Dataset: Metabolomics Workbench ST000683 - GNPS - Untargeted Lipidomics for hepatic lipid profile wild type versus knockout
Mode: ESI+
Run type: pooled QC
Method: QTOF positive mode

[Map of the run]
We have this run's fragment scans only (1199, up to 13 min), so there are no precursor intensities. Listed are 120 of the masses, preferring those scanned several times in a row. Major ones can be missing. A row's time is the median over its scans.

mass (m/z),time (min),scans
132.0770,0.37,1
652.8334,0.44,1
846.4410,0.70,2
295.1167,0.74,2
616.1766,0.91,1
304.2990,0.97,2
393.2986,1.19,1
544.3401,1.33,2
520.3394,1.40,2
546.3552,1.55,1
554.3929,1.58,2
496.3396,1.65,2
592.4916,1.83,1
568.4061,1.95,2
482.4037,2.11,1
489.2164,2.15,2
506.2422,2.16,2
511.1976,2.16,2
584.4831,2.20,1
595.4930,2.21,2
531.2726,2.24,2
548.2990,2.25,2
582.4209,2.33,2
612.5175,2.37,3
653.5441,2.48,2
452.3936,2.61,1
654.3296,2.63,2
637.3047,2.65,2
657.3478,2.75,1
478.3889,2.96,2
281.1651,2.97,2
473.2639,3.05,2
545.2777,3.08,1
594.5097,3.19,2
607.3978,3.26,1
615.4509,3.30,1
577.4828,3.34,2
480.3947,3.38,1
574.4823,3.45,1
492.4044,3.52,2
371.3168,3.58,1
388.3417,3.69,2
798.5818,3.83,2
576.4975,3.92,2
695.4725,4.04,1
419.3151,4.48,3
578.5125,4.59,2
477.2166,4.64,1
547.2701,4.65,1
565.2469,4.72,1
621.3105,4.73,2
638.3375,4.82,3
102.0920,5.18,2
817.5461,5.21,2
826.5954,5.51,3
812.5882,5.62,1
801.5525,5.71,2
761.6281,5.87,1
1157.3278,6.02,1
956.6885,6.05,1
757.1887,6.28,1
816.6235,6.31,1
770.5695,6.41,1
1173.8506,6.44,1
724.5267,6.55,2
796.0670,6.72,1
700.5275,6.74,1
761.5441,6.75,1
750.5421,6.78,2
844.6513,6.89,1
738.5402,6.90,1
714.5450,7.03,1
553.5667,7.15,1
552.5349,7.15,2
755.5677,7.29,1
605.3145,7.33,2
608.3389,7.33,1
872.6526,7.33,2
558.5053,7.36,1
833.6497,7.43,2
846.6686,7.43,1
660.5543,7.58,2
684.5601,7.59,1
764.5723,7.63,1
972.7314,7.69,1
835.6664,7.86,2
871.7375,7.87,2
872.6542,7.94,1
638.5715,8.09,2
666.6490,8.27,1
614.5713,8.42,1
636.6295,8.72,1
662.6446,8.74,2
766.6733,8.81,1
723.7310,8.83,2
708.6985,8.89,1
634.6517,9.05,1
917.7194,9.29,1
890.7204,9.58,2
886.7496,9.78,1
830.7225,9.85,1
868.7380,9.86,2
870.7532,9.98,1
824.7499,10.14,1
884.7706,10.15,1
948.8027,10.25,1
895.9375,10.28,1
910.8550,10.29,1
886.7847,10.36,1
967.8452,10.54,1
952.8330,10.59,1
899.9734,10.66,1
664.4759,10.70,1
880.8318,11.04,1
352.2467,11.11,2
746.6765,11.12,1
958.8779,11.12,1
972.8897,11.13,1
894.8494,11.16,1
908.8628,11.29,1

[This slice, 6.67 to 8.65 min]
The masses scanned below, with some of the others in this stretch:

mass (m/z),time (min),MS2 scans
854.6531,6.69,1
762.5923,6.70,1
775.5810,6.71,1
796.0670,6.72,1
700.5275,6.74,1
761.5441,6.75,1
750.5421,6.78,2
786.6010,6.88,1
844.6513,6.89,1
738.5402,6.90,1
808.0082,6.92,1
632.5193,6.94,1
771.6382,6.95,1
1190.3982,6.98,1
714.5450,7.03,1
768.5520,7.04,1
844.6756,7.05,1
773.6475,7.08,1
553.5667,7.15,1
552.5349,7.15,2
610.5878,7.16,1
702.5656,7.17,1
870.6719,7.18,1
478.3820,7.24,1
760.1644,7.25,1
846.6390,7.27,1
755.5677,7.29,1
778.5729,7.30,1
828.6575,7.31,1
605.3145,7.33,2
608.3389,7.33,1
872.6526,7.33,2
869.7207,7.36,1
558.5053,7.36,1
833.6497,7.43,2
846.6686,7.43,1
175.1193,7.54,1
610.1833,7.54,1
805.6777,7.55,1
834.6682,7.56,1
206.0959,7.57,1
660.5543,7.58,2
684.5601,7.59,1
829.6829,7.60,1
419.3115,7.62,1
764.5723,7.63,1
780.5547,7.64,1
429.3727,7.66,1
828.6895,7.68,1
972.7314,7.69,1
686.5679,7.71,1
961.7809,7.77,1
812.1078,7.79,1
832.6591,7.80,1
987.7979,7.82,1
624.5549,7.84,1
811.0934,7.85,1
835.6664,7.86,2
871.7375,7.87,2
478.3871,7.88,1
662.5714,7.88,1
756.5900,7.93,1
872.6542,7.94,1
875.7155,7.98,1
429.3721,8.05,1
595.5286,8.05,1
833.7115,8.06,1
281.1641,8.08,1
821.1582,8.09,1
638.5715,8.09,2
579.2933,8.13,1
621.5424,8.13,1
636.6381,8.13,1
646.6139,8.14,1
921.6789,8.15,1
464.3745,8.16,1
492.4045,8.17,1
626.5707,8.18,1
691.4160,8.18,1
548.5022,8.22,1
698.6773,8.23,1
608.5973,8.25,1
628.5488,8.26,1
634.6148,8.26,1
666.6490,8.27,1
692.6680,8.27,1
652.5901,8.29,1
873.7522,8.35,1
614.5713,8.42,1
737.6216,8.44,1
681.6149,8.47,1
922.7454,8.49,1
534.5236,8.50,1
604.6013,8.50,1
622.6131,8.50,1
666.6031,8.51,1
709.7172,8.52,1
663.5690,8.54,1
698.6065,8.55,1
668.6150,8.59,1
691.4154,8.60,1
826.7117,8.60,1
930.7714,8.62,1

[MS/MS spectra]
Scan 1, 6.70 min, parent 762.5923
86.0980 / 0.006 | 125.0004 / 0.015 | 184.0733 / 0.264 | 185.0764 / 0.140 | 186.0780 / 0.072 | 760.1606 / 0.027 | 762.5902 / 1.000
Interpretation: A weak lead: PC 34:1, C42H82NO8P, [M+H]+. What was isolated is the M+2 isotope of that ion.

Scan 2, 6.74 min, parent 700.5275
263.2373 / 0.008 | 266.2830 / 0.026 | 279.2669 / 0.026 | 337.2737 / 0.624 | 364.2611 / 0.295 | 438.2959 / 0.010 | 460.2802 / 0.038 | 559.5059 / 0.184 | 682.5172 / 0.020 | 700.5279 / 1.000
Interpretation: A weak lead: PE O-34:3, C39H74NO7P, [M+H]+.
Peaks: 700.5279 C39H75NO7P+ precursor; 559.5059 C37H67O3+; 460.2802 C23H43NO6P+; 364.2611 C18H39NO4P+; 337.2737 C21H37O3+; 279.2669 C19H35O+; 266.2830 C18H36N+

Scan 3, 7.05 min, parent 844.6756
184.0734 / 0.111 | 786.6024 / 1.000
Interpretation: C48H95NO8P+; most likely C48H94NO8P as [M+H]+. No structure assigned.
Peaks: 786.6024 C44H85NO8P+ loss of C4H10; 184.0734 C5H15NO4P+

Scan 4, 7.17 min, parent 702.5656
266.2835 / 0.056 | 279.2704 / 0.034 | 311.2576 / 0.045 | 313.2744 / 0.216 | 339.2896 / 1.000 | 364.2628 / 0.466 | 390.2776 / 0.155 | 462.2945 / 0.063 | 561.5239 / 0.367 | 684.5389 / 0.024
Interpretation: Tentative formulas, best first: C43H76NO6+ 0.79. Under C43H76NO6+: fragment formulas: 561.5239 C37H69O3+, 364.2628 C25H34NO+, 339.2896 C21H39O3+, 313.2744 C19H37O3+, 311.2576 C19H35O3+, 266.2835 C18H36N+.

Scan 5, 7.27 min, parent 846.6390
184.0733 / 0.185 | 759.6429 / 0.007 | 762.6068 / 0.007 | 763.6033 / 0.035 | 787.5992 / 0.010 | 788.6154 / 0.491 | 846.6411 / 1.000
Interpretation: Tentative composition C50H89NO7P+. A better scan would help confirm this.

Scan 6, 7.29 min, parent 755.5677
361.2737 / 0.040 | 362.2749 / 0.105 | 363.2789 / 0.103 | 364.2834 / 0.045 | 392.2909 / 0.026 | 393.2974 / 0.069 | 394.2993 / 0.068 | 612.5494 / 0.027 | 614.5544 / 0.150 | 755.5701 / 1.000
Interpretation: Tentative formulas, best first: C42H80N2O7P+ 0.25.

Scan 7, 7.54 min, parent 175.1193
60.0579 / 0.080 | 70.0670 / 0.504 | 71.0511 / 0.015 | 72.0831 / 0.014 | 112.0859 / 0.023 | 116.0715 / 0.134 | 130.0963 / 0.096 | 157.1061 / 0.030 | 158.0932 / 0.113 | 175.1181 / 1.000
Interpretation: Tentative composition C6H15N4O2+. A better scan would help confirm this.

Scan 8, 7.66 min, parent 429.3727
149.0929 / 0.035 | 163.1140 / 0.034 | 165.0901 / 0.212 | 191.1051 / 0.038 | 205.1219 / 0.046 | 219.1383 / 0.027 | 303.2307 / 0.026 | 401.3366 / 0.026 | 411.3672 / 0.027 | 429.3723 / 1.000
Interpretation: Tentative formulas, best first: C29H49O2+ 0.62. Under C29H49O2+: assigned ions: 303.2307 C20H31O2+, 219.1383 C14H19O2+, 205.1219 C13H17O2+, 165.0901 C10H13O2+.

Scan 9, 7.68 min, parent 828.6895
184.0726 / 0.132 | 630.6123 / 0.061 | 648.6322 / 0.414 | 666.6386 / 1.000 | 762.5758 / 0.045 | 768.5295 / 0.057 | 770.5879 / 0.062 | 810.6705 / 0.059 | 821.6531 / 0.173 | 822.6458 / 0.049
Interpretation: Lipid HexCer 42:0;O4 (C48H95NO10, [M+H-H2O]+); chains and positions are not fixed.
Peaks: 666.6386 C42H84NO4+; 648.6322 C42H82NO3+

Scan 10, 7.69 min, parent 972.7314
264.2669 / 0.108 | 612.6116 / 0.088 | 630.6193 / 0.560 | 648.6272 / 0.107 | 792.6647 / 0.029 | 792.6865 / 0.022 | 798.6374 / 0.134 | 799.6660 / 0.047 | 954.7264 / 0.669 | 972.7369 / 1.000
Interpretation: C54H101NO13, [M+H]+: Hex2Cer 18:1;O2/24:1 or an isomer (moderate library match).
Peaks: 972.7369 C54H102NO13+ precursor; 954.7264 C54H100NO12+ loss of H2O; 630.6193 C42H80NO2+; 264.2669 C18H34N+

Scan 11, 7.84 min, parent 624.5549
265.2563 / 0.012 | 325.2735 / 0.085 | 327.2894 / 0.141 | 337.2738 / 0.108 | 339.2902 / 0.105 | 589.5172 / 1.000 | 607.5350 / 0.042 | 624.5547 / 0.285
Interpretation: C38H74NO5+; most likely C38H70O5 as [M+NH4]+. No structure assigned.
Peaks: 624.5547 C38H74NO5+ precursor; 589.5172 C38H69O4+ loss of H2O + NH3; 339.2902 C21H39O3+; 337.2738 C21H37O3+; 327.2894 C20H39O3+; 325.2735 C20H37O3+

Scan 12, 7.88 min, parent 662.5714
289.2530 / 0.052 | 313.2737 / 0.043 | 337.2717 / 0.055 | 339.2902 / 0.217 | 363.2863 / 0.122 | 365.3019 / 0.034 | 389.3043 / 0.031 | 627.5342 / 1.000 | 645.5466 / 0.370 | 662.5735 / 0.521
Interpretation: The fragments point to diacylglycerol: DG 18:1_20:3, C41H72O5, [M+NH4]+.
Peaks: 662.5735 C41H76NO5+ precursor; 645.5466 C41H73O5+ loss of NH3; 627.5342 C41H71O4+ loss of H2O + NH3; 339.2902 C21H39O3+; 337.2717 C21H37O3+; 313.2737 C19H37O3+; 289.2530 C20H33O+

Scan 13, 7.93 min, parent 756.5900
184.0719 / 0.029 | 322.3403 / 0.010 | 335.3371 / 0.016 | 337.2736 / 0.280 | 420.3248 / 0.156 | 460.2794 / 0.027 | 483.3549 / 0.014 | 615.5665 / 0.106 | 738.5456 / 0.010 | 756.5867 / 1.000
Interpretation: Ion formula C43H83NO7P+; adduct and structure open.
Peaks: 756.5867 C43H83NO7P+ precursor; 460.2794 C23H43NO6P+; 420.3248 C22H47NO4P+; 337.2736 C21H37O3+

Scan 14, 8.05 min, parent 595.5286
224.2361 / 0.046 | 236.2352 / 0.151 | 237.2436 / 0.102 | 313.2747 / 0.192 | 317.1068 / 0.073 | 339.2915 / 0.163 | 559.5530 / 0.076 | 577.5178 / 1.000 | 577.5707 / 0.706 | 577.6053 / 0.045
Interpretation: Ion formula C37H71O5+; adduct and structure open. This ion alone may not settle the call.
Peaks: 577.5178 C37H69O4+ loss of H2O; 313.2747 C19H37O3+

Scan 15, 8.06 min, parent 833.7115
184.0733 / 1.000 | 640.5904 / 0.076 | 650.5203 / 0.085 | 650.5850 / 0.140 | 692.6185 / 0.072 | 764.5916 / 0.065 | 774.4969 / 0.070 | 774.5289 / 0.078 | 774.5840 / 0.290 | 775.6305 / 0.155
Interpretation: C47H98N2O7P+; most likely C47H97N2O7P as [M+H]+. No structure assigned.
Peaks: 775.6305 C43H88N2O7P+ loss of C4H10; 650.5850 C37H81NO5P+; 184.0733 C5H15NO4P+

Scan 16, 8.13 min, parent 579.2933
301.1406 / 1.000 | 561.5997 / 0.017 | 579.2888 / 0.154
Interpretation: Ion formula C32H44NaO8+; adduct and structure open.
Peaks: 579.2888 C32H44NaO8+ precursor; 301.1406 C16H22NaO4+

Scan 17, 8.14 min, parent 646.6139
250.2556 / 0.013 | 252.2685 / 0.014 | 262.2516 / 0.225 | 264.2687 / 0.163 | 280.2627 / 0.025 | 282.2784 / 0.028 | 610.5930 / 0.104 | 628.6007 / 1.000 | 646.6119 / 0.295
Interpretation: C42H80NO3+; most likely C42H79NO3 as [M+H]+. No structure assigned.
Peaks: 646.6119 C42H80NO3+ precursor; 628.6007 C42H78NO2+ loss of H2O; 610.5930 C42H76NO+ loss of 2 H2O; 264.2687 C18H34N+; 262.2516 C18H32N+

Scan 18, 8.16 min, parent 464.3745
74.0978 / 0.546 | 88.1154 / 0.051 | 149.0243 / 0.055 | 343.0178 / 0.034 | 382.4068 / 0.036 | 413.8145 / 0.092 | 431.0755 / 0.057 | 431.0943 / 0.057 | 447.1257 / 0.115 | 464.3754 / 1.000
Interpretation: Tentative composition C28H50NO4+. A better scan would help confirm this.

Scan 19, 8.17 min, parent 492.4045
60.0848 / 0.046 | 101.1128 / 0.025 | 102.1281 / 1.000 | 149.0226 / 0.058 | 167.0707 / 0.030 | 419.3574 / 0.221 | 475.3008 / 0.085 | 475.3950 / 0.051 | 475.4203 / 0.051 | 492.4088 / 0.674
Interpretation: Tentative formulas, best first: C30H54NO4+ 0.53. Top candidate: [M+H]+ of C30H53NO4. Under C30H54NO4+: fragments: 149.0226 C8H5O3+, 102.1281 C6H16N+.

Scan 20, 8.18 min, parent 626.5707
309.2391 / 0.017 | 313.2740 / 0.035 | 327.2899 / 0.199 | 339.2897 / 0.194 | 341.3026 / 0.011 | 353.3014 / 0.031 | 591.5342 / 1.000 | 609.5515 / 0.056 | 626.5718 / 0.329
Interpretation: C38H76NO5+; most likely C38H72O5 as [M+NH4]+. No structure assigned. Likely class: Glycerolipids.
Peaks: 626.5718 C38H76NO5+ precursor; 591.5342 C38H71O4+ loss of H2O + NH3; 339.2897 C21H39O3+; 327.2899 C20H39O3+

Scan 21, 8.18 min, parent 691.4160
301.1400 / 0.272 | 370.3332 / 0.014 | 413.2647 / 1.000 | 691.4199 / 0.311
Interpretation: Tentative composition C40H60NaO8+.
Peaks: 691.4199 C40H60NaO8+ precursor; 413.2647 C24H38NaO4+; 301.1400 C16H22NaO4+

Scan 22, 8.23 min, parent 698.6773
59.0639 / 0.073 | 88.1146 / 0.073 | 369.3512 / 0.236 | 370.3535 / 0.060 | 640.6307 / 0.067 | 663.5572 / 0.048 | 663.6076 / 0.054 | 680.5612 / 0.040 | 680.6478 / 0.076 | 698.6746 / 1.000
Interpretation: Level 3: CE 20:0 | C47H84O2 | [M+NH4]+.
Peaks: 698.6746 C47H88NO2+ precursor; 680.6478 C47H84O2+•; 369.3512 C27H45+

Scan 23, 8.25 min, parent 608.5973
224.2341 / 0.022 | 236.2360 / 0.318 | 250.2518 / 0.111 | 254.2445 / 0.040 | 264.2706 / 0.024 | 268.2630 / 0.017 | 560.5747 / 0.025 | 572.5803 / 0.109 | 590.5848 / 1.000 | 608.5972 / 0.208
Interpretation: A weak lead: Cer 39:1;O2, C39H77NO3, [M+H]+.
Peaks: 608.5972 C39H78NO3+ precursor; 590.5848 C39H76NO2+ loss of H2O; 250.2518 C17H32N+; 236.2360 C16H30N+

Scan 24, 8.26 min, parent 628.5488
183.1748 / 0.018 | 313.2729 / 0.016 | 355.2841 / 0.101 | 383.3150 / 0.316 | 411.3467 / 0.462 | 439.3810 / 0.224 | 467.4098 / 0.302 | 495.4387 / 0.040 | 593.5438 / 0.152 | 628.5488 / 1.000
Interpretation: triacylglycerol; TG 34:0; C37H70O6; [M+NH4]+.
Peaks: 628.5488 C37H74NO6+ precursor; 495.4387 C31H59O4+; 467.4098 C29H55O4+; 411.3467 C25H47O4+; 383.3150 C23H43O4+; 355.2841 C21H39O4+

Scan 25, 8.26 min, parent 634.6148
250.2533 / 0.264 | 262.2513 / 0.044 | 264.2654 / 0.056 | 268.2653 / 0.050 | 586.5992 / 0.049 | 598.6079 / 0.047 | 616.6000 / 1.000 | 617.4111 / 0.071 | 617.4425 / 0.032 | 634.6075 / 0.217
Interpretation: C41H80NO3+; most likely C41H79NO3 as [M+H]+. No structure assigned. A better scan would help confirm this.
Peaks: 634.6075 C41H80NO3+ precursor; 616.6000 C41H78NO2+ loss of H2O; 262.2513 C18H32N+; 250.2533 C17H32N+

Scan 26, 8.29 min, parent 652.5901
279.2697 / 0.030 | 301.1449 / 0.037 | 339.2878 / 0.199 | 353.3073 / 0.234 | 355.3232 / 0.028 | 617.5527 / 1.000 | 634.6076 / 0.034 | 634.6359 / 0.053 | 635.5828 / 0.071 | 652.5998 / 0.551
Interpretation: Formula only (level 4): ion C40H78NO5+; adduct uncertain.
Peaks: 617.5527 C40H73O4+ loss of H2O + NH3; 353.3073 C25H39N+•; 339.2878 C21H39O3+

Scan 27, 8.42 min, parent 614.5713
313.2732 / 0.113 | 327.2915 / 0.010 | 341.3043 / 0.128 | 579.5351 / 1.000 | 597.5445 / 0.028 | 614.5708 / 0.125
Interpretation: Tentative composition C37H76NO5+.
Peaks: 614.5708 C37H76NO5+ precursor; 579.5351 C37H71O4+ loss of H2O + NH3; 341.3043 C21H41O3+; 313.2732 C19H37O3+

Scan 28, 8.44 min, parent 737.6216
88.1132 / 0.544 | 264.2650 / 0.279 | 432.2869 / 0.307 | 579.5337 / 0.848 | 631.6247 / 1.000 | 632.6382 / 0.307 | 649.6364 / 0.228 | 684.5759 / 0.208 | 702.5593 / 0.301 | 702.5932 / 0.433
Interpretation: Not annotated.

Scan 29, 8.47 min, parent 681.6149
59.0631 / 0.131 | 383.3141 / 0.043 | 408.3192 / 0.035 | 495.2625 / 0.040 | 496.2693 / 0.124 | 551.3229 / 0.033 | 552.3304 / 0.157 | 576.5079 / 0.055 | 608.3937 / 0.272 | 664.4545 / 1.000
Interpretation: Ion formula C41H81N2O5+; adduct and structure open. This ion alone may not settle the call. Some main peaks are unassigned, so the spectrum may be mixed.

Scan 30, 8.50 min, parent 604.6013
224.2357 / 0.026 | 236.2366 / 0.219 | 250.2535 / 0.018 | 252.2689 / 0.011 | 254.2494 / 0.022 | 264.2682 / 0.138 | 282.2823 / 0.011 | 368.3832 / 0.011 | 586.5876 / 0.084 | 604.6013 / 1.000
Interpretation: Ion formula C40H78NO2+; adduct and structure open.
Peaks: 604.6013 C40H78NO2+ precursor; 264.2682 C18H34N+; 252.2689 C17H34N+; 250.2535 C17H32N+; 236.2366 C16H30N+

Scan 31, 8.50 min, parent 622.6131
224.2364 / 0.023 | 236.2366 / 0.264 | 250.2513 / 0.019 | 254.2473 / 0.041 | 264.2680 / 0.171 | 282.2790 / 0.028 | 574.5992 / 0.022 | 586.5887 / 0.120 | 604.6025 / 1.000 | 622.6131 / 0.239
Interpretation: A weak lead: Cer 40:1;O2, C40H79NO3, [M+H]+.
Peaks: 622.6131 C40H80NO3+ precursor; 604.6025 C40H78NO2+ loss of H2O; 586.5887 C40H76NO+ loss of 2 H2O; 264.2680 C18H34N+; 254.2473 C16H32NO+; 236.2366 C16H30N+

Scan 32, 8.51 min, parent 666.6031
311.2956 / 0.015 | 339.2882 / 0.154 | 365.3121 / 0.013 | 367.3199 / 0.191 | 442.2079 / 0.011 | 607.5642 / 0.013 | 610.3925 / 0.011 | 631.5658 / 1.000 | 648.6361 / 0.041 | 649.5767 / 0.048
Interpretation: C41H80NO5+; most likely C41H76O5 as [M+NH4]+. No structure assigned. Likely class: Glycerolipids.
Peaks: 649.5767 C41H77O5+ loss of NH3; 631.5658 C41H75O4+ loss of H2O + NH3; 367.3199 C23H43O3+; 339.2882 C21H39O3+

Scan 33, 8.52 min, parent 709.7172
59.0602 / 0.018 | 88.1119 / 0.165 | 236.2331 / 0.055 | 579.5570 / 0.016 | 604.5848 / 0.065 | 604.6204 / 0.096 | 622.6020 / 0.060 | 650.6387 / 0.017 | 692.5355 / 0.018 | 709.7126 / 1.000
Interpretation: Fragments with one fitting formula: 88.1119 C5H14N+, 59.0602 C2H7N2+.

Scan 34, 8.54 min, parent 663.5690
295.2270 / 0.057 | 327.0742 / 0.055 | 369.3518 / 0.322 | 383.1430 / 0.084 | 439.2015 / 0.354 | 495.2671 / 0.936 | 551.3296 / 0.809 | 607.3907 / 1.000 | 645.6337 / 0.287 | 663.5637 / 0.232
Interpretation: Ion formula C45H75O3+; adduct and structure open. A better scan would help confirm this.

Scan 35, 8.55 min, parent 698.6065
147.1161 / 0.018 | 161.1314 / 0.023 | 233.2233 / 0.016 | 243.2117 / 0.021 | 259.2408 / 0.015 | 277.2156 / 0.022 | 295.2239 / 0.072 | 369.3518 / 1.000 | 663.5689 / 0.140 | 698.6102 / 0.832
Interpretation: C45H80NO4+; most likely C45H76O4 as [M+NH4]+. No structure assigned.
Peaks: 698.6102 C45H80NO4+ precursor; 663.5689 C45H75O3+ loss of H2O + NH3; 369.3518 C27H45+

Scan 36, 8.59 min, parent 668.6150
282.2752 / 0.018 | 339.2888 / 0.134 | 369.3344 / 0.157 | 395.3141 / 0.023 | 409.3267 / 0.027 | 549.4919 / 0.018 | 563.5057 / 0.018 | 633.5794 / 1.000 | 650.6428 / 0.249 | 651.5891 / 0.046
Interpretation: C41H82NO5+; most likely C41H78O5 as [M+NH4]+. No structure assigned. Likely class: Glycerolipids.
Peaks: 651.5891 C41H79O5+ loss of NH3; 633.5794 C41H77O4+ loss of H2O + NH3; 369.3344 C23H45O3+; 339.2888 C21H39O3+

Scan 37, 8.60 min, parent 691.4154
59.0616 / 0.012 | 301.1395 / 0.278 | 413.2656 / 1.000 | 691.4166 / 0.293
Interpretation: Tentative composition C40H60NaO8+. A better scan would help confirm this.
Peaks: 691.4166 C40H60NaO8+ precursor; 413.2656 C24H38NaO4+; 301.1395 C16H22NaO4+

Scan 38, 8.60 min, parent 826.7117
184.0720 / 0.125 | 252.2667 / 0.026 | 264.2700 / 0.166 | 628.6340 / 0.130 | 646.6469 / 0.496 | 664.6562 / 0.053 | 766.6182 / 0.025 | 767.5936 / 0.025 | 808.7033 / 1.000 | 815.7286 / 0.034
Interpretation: C49H96NO8+; most likely C49H95NO8 as [M+H]+. No structure assigned.
Peaks: 808.7033 C49H94NO7+ loss of H2O; 664.6562 C43H86NO3+; 646.6469 C43H84NO2+; 264.2700 C18H34N+

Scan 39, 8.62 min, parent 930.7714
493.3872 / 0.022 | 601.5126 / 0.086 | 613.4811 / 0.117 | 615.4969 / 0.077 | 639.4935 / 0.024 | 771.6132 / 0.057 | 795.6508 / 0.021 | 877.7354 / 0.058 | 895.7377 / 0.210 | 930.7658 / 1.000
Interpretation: Precursor loses H2O + NH3 to 895.7377.

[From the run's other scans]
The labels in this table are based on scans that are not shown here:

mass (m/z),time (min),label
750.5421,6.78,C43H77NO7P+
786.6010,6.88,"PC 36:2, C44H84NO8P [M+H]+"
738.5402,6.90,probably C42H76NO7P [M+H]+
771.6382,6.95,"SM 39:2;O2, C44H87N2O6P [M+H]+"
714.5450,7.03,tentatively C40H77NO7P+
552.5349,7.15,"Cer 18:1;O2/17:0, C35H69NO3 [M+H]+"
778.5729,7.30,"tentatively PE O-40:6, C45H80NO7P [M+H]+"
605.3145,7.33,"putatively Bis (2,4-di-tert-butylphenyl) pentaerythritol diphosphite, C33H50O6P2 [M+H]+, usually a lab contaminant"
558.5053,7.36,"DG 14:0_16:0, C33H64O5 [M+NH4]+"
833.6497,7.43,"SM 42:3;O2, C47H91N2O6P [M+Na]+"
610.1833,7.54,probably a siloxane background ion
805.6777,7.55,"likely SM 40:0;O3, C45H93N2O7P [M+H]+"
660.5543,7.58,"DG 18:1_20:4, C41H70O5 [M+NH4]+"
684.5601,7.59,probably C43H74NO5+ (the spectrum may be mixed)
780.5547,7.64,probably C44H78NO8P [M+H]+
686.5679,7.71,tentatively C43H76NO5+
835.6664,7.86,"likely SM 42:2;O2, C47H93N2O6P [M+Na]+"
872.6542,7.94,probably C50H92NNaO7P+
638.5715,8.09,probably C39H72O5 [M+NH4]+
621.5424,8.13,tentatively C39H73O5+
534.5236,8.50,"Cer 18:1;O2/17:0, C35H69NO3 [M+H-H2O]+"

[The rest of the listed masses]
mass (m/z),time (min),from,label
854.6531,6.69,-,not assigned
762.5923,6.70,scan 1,perhaps an isotope peak of C42H83NO8P+
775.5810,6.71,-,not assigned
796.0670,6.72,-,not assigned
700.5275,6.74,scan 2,"tentatively PE O-34:3, C39H74NO7P [M+H]+"
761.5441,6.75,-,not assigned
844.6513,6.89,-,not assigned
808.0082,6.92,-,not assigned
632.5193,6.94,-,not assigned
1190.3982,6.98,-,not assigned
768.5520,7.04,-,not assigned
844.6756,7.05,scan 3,probably C48H94NO8P [M+H]+
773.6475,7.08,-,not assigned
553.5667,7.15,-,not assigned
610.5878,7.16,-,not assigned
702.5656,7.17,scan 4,not assigned
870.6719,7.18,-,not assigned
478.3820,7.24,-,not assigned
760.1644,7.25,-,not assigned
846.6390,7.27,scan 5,tentatively C50H89NO7P+
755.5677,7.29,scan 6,not assigned
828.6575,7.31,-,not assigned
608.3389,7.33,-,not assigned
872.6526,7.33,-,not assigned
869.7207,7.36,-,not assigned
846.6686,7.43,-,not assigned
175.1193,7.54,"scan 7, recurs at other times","tentatively C6H15N4O2+ (perhaps background, or a peak's tail)"
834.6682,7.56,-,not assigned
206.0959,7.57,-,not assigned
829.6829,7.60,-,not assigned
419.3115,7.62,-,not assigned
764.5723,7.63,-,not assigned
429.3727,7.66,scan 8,not assigned
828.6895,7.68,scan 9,"HexCer 42:0;O4, C48H95NO10 [M+H-H2O]+"
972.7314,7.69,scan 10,"tentatively Hex2Cer 18:1;O2/24:1 or an isomer, C54H101NO13 [M+H]+"
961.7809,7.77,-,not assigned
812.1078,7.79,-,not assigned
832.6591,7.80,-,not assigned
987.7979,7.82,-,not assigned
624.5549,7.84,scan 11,probably C38H70O5 [M+NH4]+
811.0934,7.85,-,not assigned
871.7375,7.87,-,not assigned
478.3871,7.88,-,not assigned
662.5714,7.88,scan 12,"DG 18:1_20:3, C41H72O5 [M+NH4]+"
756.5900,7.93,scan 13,C43H83NO7P+
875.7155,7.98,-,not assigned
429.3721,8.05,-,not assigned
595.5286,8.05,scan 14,probably C37H71O5+
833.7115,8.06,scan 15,probably C47H97N2O7P [M+H]+
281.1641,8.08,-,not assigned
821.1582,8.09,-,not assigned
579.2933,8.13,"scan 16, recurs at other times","C32H44NaO8+ (perhaps background, or a peak's tail)"
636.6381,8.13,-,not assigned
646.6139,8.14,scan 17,probably C42H79NO3 [M+H]+
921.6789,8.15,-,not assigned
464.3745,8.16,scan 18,tentatively C28H50NO4+
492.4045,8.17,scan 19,not assigned
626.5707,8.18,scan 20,probably C38H72O5 [M+NH4]+
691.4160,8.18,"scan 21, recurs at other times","tentatively C40H60NaO8+ (perhaps background, or a peak's tail)"
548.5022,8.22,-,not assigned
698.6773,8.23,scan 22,"CE 20:0, C47H84O2 [M+NH4]+"
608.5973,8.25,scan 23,"tentatively Cer 39:1;O2, C39H77NO3 [M+H]+"
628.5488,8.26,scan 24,"TG 34:0, C37H70O6 [M+NH4]+"
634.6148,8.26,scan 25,probably C41H79NO3 [M+H]+
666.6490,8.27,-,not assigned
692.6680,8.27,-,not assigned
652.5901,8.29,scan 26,C40H78NO5+
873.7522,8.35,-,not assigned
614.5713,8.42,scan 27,tentatively C37H76NO5+
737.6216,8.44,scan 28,not assigned
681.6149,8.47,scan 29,probably C41H81N2O5+ (the spectrum may be mixed)
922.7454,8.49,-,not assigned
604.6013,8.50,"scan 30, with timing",probably [M+H-H2O]+ of the molecule that gives 622.6131 (tentatively Cer 40:1;O2)
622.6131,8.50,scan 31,"tentatively Cer 40:1;O2, C40H79NO3 [M+H]+"
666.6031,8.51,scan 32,probably C41H76O5 [M+NH4]+
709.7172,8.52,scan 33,not assigned
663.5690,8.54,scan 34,probably C45H75O3+
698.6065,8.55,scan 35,probably C45H76O4 [M+NH4]+
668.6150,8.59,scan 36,probably C41H78O5 [M+NH4]+
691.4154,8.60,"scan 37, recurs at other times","tentatively C40H60NaO8+ (perhaps background, or a peak's tail)"
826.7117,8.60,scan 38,probably C49H95NO8 [M+H]+
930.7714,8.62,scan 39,not assigned

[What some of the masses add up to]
- At 8.50 min, 2 masses probably come from one molecule, tentatively Cer 40:1;O2 (C40H79NO3): 622.6131 [M+H]+ and 604.6013 [M+H-H2O]+.